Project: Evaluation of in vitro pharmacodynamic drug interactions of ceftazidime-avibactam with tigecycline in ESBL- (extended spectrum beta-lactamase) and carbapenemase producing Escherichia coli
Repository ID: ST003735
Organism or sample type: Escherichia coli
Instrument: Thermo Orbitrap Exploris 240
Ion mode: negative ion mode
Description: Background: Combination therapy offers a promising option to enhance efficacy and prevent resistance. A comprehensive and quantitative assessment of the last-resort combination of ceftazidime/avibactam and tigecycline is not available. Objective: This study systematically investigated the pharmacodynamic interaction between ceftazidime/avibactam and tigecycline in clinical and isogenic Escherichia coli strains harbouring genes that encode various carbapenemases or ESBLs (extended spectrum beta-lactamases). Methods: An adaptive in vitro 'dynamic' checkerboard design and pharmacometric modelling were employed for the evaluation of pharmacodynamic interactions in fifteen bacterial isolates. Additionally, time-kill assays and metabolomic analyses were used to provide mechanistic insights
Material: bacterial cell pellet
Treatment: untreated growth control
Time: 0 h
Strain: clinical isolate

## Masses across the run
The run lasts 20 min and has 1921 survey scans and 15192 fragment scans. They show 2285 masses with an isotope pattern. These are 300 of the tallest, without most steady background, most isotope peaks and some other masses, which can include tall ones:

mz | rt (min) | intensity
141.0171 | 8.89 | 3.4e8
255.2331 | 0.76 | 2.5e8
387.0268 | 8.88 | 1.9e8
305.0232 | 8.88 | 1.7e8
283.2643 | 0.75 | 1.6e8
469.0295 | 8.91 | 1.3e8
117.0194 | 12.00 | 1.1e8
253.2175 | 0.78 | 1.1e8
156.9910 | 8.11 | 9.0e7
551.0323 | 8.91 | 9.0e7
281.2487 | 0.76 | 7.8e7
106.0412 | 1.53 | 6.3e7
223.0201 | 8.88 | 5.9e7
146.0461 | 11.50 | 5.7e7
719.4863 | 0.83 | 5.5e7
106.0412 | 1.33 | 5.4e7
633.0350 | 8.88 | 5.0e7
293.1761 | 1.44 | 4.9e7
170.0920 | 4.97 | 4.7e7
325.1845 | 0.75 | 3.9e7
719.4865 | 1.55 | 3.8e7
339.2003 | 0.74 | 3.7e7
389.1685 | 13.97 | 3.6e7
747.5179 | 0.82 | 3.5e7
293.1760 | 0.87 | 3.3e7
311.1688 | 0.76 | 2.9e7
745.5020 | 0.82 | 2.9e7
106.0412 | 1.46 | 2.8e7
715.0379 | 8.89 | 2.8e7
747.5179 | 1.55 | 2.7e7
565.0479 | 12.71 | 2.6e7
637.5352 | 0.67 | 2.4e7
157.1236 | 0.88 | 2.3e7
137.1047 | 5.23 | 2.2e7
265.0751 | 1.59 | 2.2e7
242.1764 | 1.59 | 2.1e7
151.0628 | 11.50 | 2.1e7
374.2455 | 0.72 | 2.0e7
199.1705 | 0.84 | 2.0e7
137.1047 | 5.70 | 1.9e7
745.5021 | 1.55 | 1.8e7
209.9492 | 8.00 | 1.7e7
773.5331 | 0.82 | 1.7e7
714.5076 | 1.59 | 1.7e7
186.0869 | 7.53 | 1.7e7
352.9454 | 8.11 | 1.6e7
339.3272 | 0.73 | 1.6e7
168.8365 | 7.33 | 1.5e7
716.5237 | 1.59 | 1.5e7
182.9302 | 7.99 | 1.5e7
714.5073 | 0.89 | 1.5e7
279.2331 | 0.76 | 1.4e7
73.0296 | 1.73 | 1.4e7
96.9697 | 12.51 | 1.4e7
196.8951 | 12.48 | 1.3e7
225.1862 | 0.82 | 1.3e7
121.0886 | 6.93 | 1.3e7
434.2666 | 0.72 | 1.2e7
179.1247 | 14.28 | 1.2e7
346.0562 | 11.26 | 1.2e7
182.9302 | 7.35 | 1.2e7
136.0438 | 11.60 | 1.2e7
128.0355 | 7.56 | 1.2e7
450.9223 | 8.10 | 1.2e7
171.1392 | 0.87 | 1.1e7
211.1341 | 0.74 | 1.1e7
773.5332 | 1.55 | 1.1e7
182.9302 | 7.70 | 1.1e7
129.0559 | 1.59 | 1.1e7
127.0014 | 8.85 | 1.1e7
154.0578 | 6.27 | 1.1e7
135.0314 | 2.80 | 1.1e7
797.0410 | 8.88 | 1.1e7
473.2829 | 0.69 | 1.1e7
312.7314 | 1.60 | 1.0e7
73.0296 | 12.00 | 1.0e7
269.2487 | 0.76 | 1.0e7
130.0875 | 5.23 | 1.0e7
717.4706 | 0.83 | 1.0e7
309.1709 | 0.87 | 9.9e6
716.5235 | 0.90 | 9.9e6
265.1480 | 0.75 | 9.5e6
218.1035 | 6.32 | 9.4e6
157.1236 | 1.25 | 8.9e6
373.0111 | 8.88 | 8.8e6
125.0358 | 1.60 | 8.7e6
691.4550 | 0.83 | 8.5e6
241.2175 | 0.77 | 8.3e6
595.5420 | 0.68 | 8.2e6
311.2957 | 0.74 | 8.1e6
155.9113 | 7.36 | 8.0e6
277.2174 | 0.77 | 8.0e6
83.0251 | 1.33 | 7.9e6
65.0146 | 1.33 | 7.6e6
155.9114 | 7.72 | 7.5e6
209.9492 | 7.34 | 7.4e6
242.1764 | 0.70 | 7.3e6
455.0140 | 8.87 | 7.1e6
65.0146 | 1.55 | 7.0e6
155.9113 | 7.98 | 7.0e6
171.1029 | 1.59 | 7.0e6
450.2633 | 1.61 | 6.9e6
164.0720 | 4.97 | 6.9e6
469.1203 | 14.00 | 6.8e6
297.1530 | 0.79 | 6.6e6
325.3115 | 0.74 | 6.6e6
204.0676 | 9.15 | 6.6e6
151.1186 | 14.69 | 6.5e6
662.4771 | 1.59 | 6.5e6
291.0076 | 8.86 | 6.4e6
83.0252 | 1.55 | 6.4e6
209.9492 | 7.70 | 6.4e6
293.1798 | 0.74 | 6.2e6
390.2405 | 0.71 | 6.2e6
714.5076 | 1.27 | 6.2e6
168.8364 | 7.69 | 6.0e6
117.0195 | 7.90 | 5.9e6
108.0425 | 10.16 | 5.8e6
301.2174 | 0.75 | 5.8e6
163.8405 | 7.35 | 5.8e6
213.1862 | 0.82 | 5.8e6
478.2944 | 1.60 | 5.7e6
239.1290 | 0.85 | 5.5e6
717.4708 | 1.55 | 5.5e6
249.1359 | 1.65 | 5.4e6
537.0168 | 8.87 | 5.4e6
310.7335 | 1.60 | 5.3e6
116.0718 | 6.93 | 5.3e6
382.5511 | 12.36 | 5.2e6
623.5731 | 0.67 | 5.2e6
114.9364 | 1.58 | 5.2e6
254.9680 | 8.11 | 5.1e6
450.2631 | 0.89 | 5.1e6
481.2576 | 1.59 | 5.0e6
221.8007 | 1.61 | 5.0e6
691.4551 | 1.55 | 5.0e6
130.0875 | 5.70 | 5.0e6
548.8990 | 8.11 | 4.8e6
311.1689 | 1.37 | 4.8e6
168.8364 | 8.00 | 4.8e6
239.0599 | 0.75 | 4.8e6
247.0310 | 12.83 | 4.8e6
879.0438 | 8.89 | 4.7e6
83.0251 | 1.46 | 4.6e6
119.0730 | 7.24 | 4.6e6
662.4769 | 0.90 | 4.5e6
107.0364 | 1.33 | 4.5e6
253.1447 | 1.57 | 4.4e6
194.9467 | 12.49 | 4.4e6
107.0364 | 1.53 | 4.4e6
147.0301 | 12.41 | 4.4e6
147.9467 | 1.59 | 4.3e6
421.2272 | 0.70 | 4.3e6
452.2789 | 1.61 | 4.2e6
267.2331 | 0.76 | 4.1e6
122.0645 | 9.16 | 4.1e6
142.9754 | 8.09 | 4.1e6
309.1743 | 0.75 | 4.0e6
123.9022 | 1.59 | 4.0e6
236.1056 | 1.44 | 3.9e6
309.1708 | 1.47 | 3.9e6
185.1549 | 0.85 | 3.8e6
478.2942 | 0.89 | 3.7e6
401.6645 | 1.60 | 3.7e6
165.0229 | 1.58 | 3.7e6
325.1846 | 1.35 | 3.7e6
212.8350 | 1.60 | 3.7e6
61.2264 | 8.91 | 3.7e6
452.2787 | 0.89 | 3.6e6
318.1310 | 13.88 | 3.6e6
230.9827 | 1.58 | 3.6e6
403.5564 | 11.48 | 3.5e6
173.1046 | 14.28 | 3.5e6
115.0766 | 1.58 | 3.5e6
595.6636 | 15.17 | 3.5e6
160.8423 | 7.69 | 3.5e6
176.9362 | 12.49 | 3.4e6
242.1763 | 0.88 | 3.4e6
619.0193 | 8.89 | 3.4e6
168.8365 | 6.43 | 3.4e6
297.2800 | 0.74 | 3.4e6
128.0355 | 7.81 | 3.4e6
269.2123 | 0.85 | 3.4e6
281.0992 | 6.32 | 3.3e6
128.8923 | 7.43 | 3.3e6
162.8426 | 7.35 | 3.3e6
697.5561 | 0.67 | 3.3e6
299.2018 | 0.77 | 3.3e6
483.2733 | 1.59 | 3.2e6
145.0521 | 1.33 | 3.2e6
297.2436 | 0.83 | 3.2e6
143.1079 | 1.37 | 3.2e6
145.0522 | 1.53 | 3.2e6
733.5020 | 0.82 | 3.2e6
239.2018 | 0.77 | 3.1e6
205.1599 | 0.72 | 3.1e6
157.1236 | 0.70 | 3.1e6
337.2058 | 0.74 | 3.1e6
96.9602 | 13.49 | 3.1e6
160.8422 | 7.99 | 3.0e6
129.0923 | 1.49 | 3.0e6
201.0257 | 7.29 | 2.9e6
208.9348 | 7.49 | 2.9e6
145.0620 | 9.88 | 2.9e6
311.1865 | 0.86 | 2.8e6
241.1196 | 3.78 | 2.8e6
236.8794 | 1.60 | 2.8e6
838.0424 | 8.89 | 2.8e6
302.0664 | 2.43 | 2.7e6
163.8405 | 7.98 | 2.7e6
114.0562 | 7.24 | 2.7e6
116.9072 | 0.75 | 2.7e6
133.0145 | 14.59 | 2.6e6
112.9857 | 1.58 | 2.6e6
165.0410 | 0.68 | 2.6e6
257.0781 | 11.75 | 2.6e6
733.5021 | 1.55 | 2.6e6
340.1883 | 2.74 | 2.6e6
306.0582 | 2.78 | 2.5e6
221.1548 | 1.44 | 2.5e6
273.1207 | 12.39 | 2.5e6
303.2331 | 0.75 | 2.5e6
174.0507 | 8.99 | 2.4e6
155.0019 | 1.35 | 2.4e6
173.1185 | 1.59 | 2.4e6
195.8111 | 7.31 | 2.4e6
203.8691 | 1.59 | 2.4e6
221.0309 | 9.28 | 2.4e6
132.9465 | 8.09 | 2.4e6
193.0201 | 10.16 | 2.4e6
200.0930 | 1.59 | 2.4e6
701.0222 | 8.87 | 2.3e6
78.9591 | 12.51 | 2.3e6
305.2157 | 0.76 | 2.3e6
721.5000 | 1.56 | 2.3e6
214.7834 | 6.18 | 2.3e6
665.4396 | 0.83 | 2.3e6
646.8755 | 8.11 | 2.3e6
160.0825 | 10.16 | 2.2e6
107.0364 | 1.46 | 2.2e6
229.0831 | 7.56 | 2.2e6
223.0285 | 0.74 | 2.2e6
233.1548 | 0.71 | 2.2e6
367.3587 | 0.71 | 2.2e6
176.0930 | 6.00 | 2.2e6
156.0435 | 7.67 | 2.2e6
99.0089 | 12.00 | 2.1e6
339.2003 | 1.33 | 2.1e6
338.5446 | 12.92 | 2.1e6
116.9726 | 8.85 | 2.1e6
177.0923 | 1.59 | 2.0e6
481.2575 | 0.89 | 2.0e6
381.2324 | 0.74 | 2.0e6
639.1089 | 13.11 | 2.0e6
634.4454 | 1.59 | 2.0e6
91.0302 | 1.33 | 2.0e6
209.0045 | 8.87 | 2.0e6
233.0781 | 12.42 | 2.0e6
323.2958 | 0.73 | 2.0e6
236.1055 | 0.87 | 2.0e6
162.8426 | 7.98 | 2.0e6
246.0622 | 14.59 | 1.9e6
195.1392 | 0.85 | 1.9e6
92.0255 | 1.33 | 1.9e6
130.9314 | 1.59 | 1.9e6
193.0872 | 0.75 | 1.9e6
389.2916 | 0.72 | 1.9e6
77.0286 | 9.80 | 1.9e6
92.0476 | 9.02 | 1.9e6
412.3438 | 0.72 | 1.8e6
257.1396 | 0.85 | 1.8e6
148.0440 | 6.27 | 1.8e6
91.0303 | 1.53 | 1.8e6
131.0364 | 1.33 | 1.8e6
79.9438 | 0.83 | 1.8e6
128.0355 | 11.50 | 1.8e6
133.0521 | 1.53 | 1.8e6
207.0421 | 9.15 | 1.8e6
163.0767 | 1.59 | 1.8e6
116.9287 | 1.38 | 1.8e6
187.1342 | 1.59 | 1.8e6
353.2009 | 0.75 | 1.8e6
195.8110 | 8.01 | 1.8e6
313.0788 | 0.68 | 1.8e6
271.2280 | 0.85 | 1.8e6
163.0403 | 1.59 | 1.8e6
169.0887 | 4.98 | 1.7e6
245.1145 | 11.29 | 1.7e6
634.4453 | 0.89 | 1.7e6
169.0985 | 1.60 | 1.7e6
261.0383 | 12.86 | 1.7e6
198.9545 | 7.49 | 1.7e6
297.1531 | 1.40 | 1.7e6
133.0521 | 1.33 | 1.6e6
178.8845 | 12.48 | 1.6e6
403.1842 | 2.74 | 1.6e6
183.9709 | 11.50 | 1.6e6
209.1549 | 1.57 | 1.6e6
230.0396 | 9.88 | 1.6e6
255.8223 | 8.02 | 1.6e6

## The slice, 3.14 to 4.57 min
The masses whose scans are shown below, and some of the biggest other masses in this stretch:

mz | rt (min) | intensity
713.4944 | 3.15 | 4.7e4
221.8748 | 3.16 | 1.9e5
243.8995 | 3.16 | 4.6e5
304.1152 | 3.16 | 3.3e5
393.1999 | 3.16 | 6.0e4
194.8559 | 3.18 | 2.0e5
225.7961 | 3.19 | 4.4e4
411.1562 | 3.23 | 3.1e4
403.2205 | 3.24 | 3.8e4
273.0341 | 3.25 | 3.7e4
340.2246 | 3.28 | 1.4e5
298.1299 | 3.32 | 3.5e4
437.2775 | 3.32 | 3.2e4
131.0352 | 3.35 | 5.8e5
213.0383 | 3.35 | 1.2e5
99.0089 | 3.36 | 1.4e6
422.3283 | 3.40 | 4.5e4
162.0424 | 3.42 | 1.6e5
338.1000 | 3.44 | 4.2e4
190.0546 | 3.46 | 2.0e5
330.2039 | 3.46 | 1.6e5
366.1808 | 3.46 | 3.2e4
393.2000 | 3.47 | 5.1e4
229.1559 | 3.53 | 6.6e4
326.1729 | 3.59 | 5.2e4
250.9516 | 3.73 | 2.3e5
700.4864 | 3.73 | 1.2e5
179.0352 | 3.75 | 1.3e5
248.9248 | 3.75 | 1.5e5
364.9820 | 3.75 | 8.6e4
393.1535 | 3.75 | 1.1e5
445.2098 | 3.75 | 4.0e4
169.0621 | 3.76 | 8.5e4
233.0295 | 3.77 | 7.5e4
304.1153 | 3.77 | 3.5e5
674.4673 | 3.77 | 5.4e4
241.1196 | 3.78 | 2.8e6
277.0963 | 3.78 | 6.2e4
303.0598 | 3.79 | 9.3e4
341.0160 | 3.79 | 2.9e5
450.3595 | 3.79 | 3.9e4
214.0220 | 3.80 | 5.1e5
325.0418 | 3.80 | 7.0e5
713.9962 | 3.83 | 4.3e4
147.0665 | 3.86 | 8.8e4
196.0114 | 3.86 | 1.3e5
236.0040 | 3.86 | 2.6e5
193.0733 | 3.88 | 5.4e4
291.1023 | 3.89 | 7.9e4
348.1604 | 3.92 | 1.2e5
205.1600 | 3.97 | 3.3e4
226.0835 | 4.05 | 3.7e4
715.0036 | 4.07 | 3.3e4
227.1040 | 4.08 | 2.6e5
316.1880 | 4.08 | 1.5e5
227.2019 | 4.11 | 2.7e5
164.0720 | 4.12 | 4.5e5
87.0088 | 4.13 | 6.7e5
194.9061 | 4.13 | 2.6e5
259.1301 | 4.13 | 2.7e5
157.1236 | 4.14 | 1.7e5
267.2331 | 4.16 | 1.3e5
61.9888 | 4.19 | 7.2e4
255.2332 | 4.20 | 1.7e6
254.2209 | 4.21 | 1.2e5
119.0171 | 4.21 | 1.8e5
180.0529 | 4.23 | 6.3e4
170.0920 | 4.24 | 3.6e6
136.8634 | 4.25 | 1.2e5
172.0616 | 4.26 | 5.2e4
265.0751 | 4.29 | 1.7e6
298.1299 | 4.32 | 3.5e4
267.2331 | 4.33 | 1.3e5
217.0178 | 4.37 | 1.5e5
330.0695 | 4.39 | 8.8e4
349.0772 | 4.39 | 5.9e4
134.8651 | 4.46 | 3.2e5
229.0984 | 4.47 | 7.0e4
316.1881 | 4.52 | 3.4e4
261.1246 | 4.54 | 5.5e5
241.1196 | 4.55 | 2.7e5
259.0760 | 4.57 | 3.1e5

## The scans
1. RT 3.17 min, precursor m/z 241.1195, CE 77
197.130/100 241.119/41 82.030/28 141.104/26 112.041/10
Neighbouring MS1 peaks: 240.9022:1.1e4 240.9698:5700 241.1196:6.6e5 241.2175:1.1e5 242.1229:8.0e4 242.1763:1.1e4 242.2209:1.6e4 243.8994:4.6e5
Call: Likely formula C11H18N2O4 ([M-H]-, ion C11H17N2O4-). Likely class: Carboxylic acids and derivatives.
Assigned peaks: 241.119 C11H17N2O4- precursor; 197.130 C10H17N2O2- (CO2 lost); 141.104 C7H13N2O- (C4H4O3 lost); 112.041 C5H6NO2- (C6H11NO2 lost); 82.030 C4H4NO- (C7H13NO3 lost)
Possible structures for C11H18N2O4 [M-H]- (probability): Pyroglutamylleucine, CC(C)CC(NC(=O)C1CCC(=O)N1)C(=O)O, p=41%; PyroglutamylIsoleucine, CCC(C)C(NC(=O)C1CCC(=O)N1)C(=O)O, p=28%; 2-[(5-oxopyrrolidine-2-carbonyl)amino]hexanoic acid, CCCCC(NC(=O)C1CCC(=O)N1)C(=O)O, p=5%; something else, p=26%

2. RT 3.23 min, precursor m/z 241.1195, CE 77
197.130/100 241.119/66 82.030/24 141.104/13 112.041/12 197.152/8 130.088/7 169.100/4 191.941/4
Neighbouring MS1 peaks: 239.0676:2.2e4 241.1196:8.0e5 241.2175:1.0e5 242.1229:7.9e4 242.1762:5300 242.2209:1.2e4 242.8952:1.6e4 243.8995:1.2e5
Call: Likely formula C11H18N2O4 ([M-H]-, ion C11H17N2O4-). Likely class: Carboxylic acids and derivatives.
Assigned peaks: 241.119 C11H17N2O4- precursor; 197.130 C10H17N2O2- (CO2 lost); 141.104 C7H13N2O- (C4H4O3 lost); 130.088 C6H12NO2- (C5H5NO2 lost); 112.041 C5H6NO2- (C6H11NO2 lost); 82.030 C4H4NO- (C7H13NO3 lost)
Possible structures for C11H18N2O4 [M-H]- (probability): Pyroglutamylleucine, CC(C)CC(NC(=O)C1CCC(=O)N1)C(=O)O, p=24%; PyroglutamylIsoleucine, CCC(C)C(NC(=O)C1CCC(=O)N1)C(=O)O, p=24%; 2-[(5-oxopyrrolidine-2-carbonyl)amino]hexanoic acid, CCCCC(NC(=O)C1CCC(=O)N1)C(=O)O, p=5%; something else, p=47%

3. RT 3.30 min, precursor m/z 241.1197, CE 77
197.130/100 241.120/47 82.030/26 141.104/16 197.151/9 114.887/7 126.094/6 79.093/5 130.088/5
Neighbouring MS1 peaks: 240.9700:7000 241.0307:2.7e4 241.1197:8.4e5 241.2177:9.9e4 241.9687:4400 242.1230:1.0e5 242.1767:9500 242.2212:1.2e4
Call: Likely formula C11H18N2O4 ([M-H]-, ion C11H17N2O4-). Likely class: Carboxylic acids and derivatives.
Assigned peaks: 241.120 C11H17N2O4- precursor; 197.130 C10H17N2O2- (CO2 lost); 141.104 C7H13N2O- (C4H4O3 lost); 130.088 C6H12NO2- (C5H5NO2 lost); 82.030 C4H4NO- (C7H13NO3 lost)
Possible structures for C11H18N2O4 [M-H]- (probability): Pyroglutamylleucine, CC(C)CC(NC(=O)C1CCC(=O)N1)C(=O)O, p=41%; PyroglutamylIsoleucine, CCC(C)C(NC(=O)C1CCC(=O)N1)C(=O)O, p=28%; 2-[(5-oxopyrrolidine-2-carbonyl)amino]hexanoic acid, CCCCC(NC(=O)C1CCC(=O)N1)C(=O)O, p=5%; something else, p=26%

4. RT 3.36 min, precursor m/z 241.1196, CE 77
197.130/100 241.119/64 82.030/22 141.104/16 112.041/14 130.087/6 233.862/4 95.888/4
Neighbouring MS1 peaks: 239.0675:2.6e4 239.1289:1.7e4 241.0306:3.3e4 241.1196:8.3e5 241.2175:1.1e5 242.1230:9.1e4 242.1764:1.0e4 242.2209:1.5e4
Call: Likely formula C11H18N2O4 ([M-H]-, ion C11H17N2O4-). Likely class: Carboxylic acids and derivatives.
Assigned peaks: 241.119 C11H17N2O4- precursor; 197.130 C10H17N2O2- (CO2 lost); 141.104 C7H13N2O- (C4H4O3 lost); 130.087 C6H12NO2- (C5H5NO2 lost); 112.041 C5H6NO2- (C6H11NO2 lost); 82.030 C4H4NO- (C7H13NO3 lost)
Possible structures for C11H18N2O4 [M-H]- (probability): Pyroglutamylleucine, CC(C)CC(NC(=O)C1CCC(=O)N1)C(=O)O, p=41%; PyroglutamylIsoleucine, CCC(C)C(NC(=O)C1CCC(=O)N1)C(=O)O, p=28%; 2-[(5-oxopyrrolidine-2-carbonyl)amino]hexanoic acid, CCCCC(NC(=O)C1CCC(=O)N1)C(=O)O, p=5%; something else, p=26%

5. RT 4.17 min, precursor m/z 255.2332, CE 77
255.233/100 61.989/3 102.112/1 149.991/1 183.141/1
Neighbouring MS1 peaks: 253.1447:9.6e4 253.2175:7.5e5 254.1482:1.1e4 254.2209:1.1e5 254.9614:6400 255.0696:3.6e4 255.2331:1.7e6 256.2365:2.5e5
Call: Ion formula probably C16H31O2-.

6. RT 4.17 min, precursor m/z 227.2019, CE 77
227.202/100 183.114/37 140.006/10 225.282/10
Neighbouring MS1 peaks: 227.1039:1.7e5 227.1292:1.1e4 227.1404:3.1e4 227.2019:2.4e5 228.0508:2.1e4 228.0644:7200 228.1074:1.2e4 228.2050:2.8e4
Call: The ion is C14H27O2-.

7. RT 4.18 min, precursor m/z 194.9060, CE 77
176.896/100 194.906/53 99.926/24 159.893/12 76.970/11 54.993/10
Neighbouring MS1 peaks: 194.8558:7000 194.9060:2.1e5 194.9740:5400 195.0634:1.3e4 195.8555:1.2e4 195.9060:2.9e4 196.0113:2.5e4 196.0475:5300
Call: Reads as inorganic or metal-containing ion.

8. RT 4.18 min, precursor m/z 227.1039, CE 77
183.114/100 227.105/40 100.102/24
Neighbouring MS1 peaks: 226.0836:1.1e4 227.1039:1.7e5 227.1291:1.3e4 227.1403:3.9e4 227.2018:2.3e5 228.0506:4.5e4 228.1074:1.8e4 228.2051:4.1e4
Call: Likely formula C10H16N2O4 ([M-H]-, ion C10H15N2O4-). A better scan would help confirm this. The spectrum may be mixed.
Assigned peaks: 227.105 C10H15N2O4- precursor; 183.114 C9H15N2O2- (CO2 lost)
Possible structures for C10H16N2O4 [M-H]- (probability): Pyroglutamylvaline, CC(C)C(NC(=O)C1CCC(=O)N1)C(=O)O, p=7%; 3-(3,6-dioxo-5-propan-2-ylpiperazin-2-yl)propanoic acid, CC(C)C1NC(=O)C(CCC(=O)O)NC1=O, p=3%; something else, p=90%

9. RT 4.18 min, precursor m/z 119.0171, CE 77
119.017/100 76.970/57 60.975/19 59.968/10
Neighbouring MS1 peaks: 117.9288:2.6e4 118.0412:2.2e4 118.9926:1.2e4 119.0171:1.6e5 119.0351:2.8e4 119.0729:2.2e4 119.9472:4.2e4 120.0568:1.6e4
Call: Ion formula probably C4H7O2S-. Likely class: Sulfonyls.
Assigned peaks: 119.017 C4H7O2S- precursor; 76.970 CHO2S- (C3H6 lost); 60.975 CHOS- (C3H6O lost)

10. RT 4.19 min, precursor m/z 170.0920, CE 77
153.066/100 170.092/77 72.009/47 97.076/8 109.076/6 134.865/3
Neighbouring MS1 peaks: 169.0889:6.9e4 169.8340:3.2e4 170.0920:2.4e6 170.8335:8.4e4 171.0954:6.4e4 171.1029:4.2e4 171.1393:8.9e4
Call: Mass differences fit NH3 to 153.066. No confident formula. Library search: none.

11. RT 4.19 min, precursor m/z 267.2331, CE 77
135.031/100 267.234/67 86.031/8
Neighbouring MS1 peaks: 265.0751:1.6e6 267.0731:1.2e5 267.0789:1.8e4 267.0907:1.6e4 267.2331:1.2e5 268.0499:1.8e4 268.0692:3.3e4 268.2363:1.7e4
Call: The ion is C17H31O2-. A better scan would help confirm this. Much of the strong signal is not assigned to this ion. The spectrum may be mixed.

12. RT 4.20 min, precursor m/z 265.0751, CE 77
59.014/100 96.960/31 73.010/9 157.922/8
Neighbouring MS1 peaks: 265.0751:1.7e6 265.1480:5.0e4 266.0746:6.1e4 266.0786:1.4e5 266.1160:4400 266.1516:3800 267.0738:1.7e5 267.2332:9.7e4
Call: Ion formula probably C10H17O6S-.
Assigned peaks: 96.960 HO4S- (C10H16O2 lost); 59.014 C2H3O2-

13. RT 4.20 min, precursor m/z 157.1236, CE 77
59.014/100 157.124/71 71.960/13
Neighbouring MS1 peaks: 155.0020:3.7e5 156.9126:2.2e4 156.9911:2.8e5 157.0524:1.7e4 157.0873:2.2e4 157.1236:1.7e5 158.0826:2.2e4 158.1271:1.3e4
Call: Likely formula C9H18O2 ([M-H]-, ion C9H17O2-). A better scan would help confirm this. The spectrum may be mixed.
Assigned peaks: 157.124 C9H17O2- precursor; 59.014 C2H3O2- (C7H14 lost)
Possible structures for C9H18O2 [M-H]- (probability): Heptyl acetate, CCCCCCCOC(C)=O, p=26%; something else, p=74%

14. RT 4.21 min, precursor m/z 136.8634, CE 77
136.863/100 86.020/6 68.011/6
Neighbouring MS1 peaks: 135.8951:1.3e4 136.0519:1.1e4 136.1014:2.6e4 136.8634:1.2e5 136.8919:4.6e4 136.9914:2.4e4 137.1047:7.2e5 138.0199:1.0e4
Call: Reads as inorganic or metal-containing ion. A better scan would help confirm this. The spectrum may be mixed.

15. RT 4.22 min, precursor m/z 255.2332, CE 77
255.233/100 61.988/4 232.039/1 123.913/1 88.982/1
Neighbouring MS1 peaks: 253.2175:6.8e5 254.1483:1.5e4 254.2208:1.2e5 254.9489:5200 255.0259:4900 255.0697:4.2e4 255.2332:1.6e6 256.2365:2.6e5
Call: The ion is C16H31O2-.

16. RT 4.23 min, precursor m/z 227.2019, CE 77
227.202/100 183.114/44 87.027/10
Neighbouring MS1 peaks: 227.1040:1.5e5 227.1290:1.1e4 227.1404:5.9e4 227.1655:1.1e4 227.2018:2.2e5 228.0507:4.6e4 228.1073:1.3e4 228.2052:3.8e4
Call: The ion is C14H27O2-. A better scan would help confirm this. The spectrum may be mixed.

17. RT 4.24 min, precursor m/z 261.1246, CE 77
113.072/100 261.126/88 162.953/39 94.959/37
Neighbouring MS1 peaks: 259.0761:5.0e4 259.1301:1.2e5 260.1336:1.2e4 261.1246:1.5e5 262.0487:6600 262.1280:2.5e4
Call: Likely formula C14H18N2O3 ([M-H]-, ion C14H17N2O3-).
Assigned peaks: 261.126 C14H17N2O3- precursor; 113.072 C5H9N2O- (C9H8O2 lost)

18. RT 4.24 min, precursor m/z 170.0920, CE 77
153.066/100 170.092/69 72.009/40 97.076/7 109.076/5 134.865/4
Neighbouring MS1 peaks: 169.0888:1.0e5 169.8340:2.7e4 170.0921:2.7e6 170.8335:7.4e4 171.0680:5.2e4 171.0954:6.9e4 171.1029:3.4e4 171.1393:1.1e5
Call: Mass differences fit NH3 to 153.066. No confident formula. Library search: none.

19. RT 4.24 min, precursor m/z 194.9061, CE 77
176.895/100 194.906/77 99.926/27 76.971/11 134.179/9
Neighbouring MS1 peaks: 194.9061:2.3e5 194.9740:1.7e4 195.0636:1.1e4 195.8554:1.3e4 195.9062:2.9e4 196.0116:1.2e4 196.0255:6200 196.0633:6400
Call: Reads as inorganic or metal-containing ion.

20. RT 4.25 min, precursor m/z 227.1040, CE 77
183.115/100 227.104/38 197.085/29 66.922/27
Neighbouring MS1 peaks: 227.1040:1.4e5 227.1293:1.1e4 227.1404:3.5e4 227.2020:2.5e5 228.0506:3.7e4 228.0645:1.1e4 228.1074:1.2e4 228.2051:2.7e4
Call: Likely formula C10H16N2O4 ([M-H]-, ion C10H15N2O4-). The spectrum may be mixed.
Assigned peaks: 227.104 C10H15N2O4- precursor; 183.115 C9H15N2O2- (CO2 lost)
Possible structures for C10H16N2O4 [M-H]- (probability): Pyroglutamylvaline, CC(C)C(NC(=O)C1CCC(=O)N1)C(=O)O, p=14%; 3-(3,6-dioxo-5-propan-2-ylpiperazin-2-yl)propanoic acid, CC(C)C1NC(=O)C(CCC(=O)O)NC1=O, p=4%; something else, p=82%

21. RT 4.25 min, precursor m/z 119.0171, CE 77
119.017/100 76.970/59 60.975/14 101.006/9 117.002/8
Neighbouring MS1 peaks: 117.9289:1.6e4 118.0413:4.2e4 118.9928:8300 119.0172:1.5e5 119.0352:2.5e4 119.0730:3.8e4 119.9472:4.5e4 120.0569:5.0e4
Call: Ion formula probably C4H7O2S-. Likely class: Sulfonyls.
Assigned peaks: 119.017 C4H7O2S- precursor; 101.006 C4H5OS- (H2O lost); 76.970 CHO2S- (C3H6 lost); 60.975 CHOS- (C3H6O lost)

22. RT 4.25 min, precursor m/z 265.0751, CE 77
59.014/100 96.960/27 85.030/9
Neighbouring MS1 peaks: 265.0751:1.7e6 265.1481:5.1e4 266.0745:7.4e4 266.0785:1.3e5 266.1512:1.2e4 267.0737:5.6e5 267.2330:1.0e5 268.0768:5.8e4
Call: Likely formula C10H18O6S ([M-H]-, ion C10H17O6S-). A better scan would help confirm this.
Assigned peaks: 96.960 HO4S- (C10H16O2 lost); 85.030 C4H5O2- (C6H12O4S lost); 59.014 C2H3O2-

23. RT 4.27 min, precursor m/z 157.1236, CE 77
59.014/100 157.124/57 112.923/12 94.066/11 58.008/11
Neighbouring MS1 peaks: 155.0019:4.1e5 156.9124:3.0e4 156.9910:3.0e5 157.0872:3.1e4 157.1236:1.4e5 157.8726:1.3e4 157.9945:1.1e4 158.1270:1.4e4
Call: Likely formula C9H18O2 ([M-H]-, ion C9H17O2-).
Assigned peaks: 157.124 C9H17O2- precursor; 59.014 C2H3O2- (C7H14 lost)

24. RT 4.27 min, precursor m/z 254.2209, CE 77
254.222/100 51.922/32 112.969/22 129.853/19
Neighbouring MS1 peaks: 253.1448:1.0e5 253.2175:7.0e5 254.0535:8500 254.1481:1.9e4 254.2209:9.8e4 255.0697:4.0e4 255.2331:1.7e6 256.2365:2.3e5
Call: Ion formula probably C16H29O2-. The selected precursor is its M+1 isotope peak.

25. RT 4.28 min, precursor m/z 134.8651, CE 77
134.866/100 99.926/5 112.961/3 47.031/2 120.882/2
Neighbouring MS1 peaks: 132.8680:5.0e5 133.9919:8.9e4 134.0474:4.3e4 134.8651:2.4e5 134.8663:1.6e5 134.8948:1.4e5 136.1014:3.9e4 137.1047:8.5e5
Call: Reads as inorganic or metal-containing ion. The spectrum may be mixed.

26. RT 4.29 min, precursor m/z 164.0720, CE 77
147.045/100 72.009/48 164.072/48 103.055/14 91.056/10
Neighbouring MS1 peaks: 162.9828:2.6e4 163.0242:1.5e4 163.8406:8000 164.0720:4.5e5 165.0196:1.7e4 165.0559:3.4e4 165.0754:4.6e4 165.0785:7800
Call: [M-H]- of C9H11NO2: Phenylalanine, NC(Cc1ccccc1)C(=O)O.
Assigned peaks: 164.072 C9H10NO2- precursor; 147.045 C9H7O2- (NH3 lost); 103.055 C8H7- (CH3NO2 lost); 91.056 C7H7- (C2H3NO2 lost); 72.009 C2H2NO2- (C7H8 lost)
Possible structures for C9H11NO2 [M-H]- (probability): Phenylalanine, NC(Cc1ccccc1)C(=O)O, p=97%; something else, p=3%

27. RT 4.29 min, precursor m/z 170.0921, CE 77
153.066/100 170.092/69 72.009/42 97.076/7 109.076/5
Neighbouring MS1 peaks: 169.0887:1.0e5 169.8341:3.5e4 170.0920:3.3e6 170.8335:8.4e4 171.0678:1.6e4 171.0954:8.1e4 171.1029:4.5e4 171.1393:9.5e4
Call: Mass differences fit NH3 to 153.066. No confident formula. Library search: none.

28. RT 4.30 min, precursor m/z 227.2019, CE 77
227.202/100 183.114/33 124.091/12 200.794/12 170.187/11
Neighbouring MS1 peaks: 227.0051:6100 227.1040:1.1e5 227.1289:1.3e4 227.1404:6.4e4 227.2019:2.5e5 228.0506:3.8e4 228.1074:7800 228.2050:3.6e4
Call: The ion is C14H27O2-.

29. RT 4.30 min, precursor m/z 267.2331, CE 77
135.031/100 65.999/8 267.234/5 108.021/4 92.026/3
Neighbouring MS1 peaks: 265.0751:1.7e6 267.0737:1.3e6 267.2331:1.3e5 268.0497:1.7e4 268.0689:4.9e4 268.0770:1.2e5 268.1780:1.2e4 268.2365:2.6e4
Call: Ion formula probably C17H31O2-. Much of the strong signal is not assigned to this ion. The spectrum may be mixed.

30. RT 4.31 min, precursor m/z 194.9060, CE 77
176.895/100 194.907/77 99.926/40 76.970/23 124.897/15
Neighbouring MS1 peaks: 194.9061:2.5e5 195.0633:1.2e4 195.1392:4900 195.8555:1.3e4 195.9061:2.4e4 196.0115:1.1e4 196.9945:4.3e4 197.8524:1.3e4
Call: Reads as inorganic or metal-containing ion.

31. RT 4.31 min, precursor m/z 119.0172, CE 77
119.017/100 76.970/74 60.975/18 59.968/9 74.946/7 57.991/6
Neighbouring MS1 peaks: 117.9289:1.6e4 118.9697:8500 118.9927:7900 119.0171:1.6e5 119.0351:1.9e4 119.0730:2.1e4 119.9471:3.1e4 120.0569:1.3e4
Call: Ion formula probably C4H7O2S-. Likely class: Sulfonyls.
Assigned peaks: 119.017 C4H7O2S- precursor; 76.970 CHO2S- (C3H6 lost); 60.975 CHOS- (C3H6O lost)

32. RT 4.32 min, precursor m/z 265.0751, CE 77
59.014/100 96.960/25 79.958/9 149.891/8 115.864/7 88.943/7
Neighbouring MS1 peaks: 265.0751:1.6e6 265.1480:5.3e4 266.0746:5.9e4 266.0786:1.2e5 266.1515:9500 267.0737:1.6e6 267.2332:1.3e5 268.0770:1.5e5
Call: Likely formula C10H18O6S ([M-H]-, ion C10H17O6S-). A better scan would help confirm this.
Assigned peaks: 96.960 HO4S- (C10H16O2 lost); 59.014 C2H3O2-

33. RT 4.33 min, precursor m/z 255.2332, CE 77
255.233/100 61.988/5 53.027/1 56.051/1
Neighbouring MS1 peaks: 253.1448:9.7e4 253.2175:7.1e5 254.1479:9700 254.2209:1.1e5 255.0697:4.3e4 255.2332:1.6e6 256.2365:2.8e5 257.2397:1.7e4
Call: The ion is C16H31O2-.

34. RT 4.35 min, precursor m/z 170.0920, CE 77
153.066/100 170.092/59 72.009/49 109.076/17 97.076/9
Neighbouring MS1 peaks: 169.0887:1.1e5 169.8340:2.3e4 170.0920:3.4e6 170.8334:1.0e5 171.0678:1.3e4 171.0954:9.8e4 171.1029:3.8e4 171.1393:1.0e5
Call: Mass differences fit NH3 to 153.066. No confident formula. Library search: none.

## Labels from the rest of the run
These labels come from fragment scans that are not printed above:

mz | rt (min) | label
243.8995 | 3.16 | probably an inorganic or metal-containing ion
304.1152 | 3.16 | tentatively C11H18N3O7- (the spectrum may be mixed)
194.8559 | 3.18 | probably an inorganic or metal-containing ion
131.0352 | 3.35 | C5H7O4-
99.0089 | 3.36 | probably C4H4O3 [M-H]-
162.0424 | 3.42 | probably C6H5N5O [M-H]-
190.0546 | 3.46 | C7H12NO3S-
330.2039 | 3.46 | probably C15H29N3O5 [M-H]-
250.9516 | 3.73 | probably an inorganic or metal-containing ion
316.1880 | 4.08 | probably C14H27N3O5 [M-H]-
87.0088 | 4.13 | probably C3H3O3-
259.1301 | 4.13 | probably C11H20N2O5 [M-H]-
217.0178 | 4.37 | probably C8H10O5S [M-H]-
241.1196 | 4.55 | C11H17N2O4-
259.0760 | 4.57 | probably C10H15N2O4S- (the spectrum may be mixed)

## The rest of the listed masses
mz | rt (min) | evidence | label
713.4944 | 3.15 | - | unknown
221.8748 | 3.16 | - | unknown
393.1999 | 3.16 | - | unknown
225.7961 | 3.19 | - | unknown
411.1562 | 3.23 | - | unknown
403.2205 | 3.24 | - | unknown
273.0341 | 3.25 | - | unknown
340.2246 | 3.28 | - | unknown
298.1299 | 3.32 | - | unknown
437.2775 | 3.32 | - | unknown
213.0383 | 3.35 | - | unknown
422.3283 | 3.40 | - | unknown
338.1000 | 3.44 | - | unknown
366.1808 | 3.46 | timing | probably [M+Cl]- of the molecule that gives 330.2039 (C15H29N3O5)
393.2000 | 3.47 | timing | probably [M+NO3]- of the molecule that gives 330.2039 (C15H29N3O5)
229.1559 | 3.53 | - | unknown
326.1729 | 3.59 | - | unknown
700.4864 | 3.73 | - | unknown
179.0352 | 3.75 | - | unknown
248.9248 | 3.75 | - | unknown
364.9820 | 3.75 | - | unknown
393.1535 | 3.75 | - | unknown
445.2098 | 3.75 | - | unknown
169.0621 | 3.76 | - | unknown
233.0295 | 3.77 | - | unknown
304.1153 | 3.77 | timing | probably [M+NO3]- of the molecule that gives 241.1196 (C11H18N2O4)
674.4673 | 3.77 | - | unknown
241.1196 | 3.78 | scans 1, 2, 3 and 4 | probably C11H18N2O4 [M-H]-
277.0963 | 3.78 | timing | probably [M+Cl]- of the molecule that gives 241.1196 (C11H18N2O4)
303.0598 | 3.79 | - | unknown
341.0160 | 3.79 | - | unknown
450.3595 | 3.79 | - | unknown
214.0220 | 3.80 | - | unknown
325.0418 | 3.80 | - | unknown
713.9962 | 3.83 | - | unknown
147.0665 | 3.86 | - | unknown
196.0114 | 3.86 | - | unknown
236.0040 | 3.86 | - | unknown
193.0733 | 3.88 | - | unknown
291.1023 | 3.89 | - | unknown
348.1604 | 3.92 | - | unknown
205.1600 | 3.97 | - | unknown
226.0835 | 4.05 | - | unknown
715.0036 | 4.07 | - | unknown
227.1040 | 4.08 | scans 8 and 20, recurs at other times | probably C10H16N2O4 [M-H]- (the spectrum may be mixed) (perhaps background, or a peak's tail)
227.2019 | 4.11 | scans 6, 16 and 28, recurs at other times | probably C14H27O2- (perhaps background, or a peak's tail)
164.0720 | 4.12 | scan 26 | Phenylalanine, C9H11NO2 [M-H]-
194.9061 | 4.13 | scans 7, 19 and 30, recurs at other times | probably an inorganic or metal-containing ion (perhaps background, or a peak's tail)
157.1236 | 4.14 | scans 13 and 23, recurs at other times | probably C9H18O2 [M-H]- (the spectrum may be mixed) (perhaps background, or a peak's tail)
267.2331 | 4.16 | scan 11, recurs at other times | probably C17H31O2- (the spectrum may be mixed) (perhaps background, or a peak's tail)
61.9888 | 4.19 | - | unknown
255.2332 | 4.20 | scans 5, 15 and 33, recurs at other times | tentatively C16H31O2- (perhaps background, or a peak's tail)
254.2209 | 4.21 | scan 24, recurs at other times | perhaps an isotope peak of C16H29O2- (perhaps background, or a peak's tail)
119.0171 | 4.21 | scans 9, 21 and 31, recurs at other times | tentatively C4H7O2S- (perhaps background, or a peak's tail)
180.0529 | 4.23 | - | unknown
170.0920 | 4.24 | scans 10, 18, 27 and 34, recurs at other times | unknown (perhaps background, or a peak's tail)
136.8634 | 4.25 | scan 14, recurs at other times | probably an inorganic or metal-containing ion (perhaps background, or a peak's tail)
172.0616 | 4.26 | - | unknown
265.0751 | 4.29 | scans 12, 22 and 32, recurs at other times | probably C10H18O6S [M-H]- (perhaps background, or a peak's tail)
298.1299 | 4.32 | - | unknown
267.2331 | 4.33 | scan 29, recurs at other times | tentatively C17H31O2- (the spectrum may be mixed) (perhaps background, or a peak's tail)
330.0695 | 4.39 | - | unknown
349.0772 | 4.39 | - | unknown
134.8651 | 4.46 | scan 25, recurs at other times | probably an inorganic or metal-containing ion (perhaps background, or a peak's tail)
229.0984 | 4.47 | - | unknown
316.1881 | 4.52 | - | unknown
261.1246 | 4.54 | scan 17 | probably C14H18N2O3 [M-H]-

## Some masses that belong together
- At 3.46 min, 3 masses probably come from one molecule, C15H29N3O5: 330.2039 [M-H]-, 366.1808 [M+Cl]- and 393.2000 [M+NO3]-.
- At 3.78 min, 3 masses probably come from one molecule, C11H18N2O4: 241.1196 [M-H]-, 277.0963 [M+Cl]- and 304.1153 [M+NO3]-.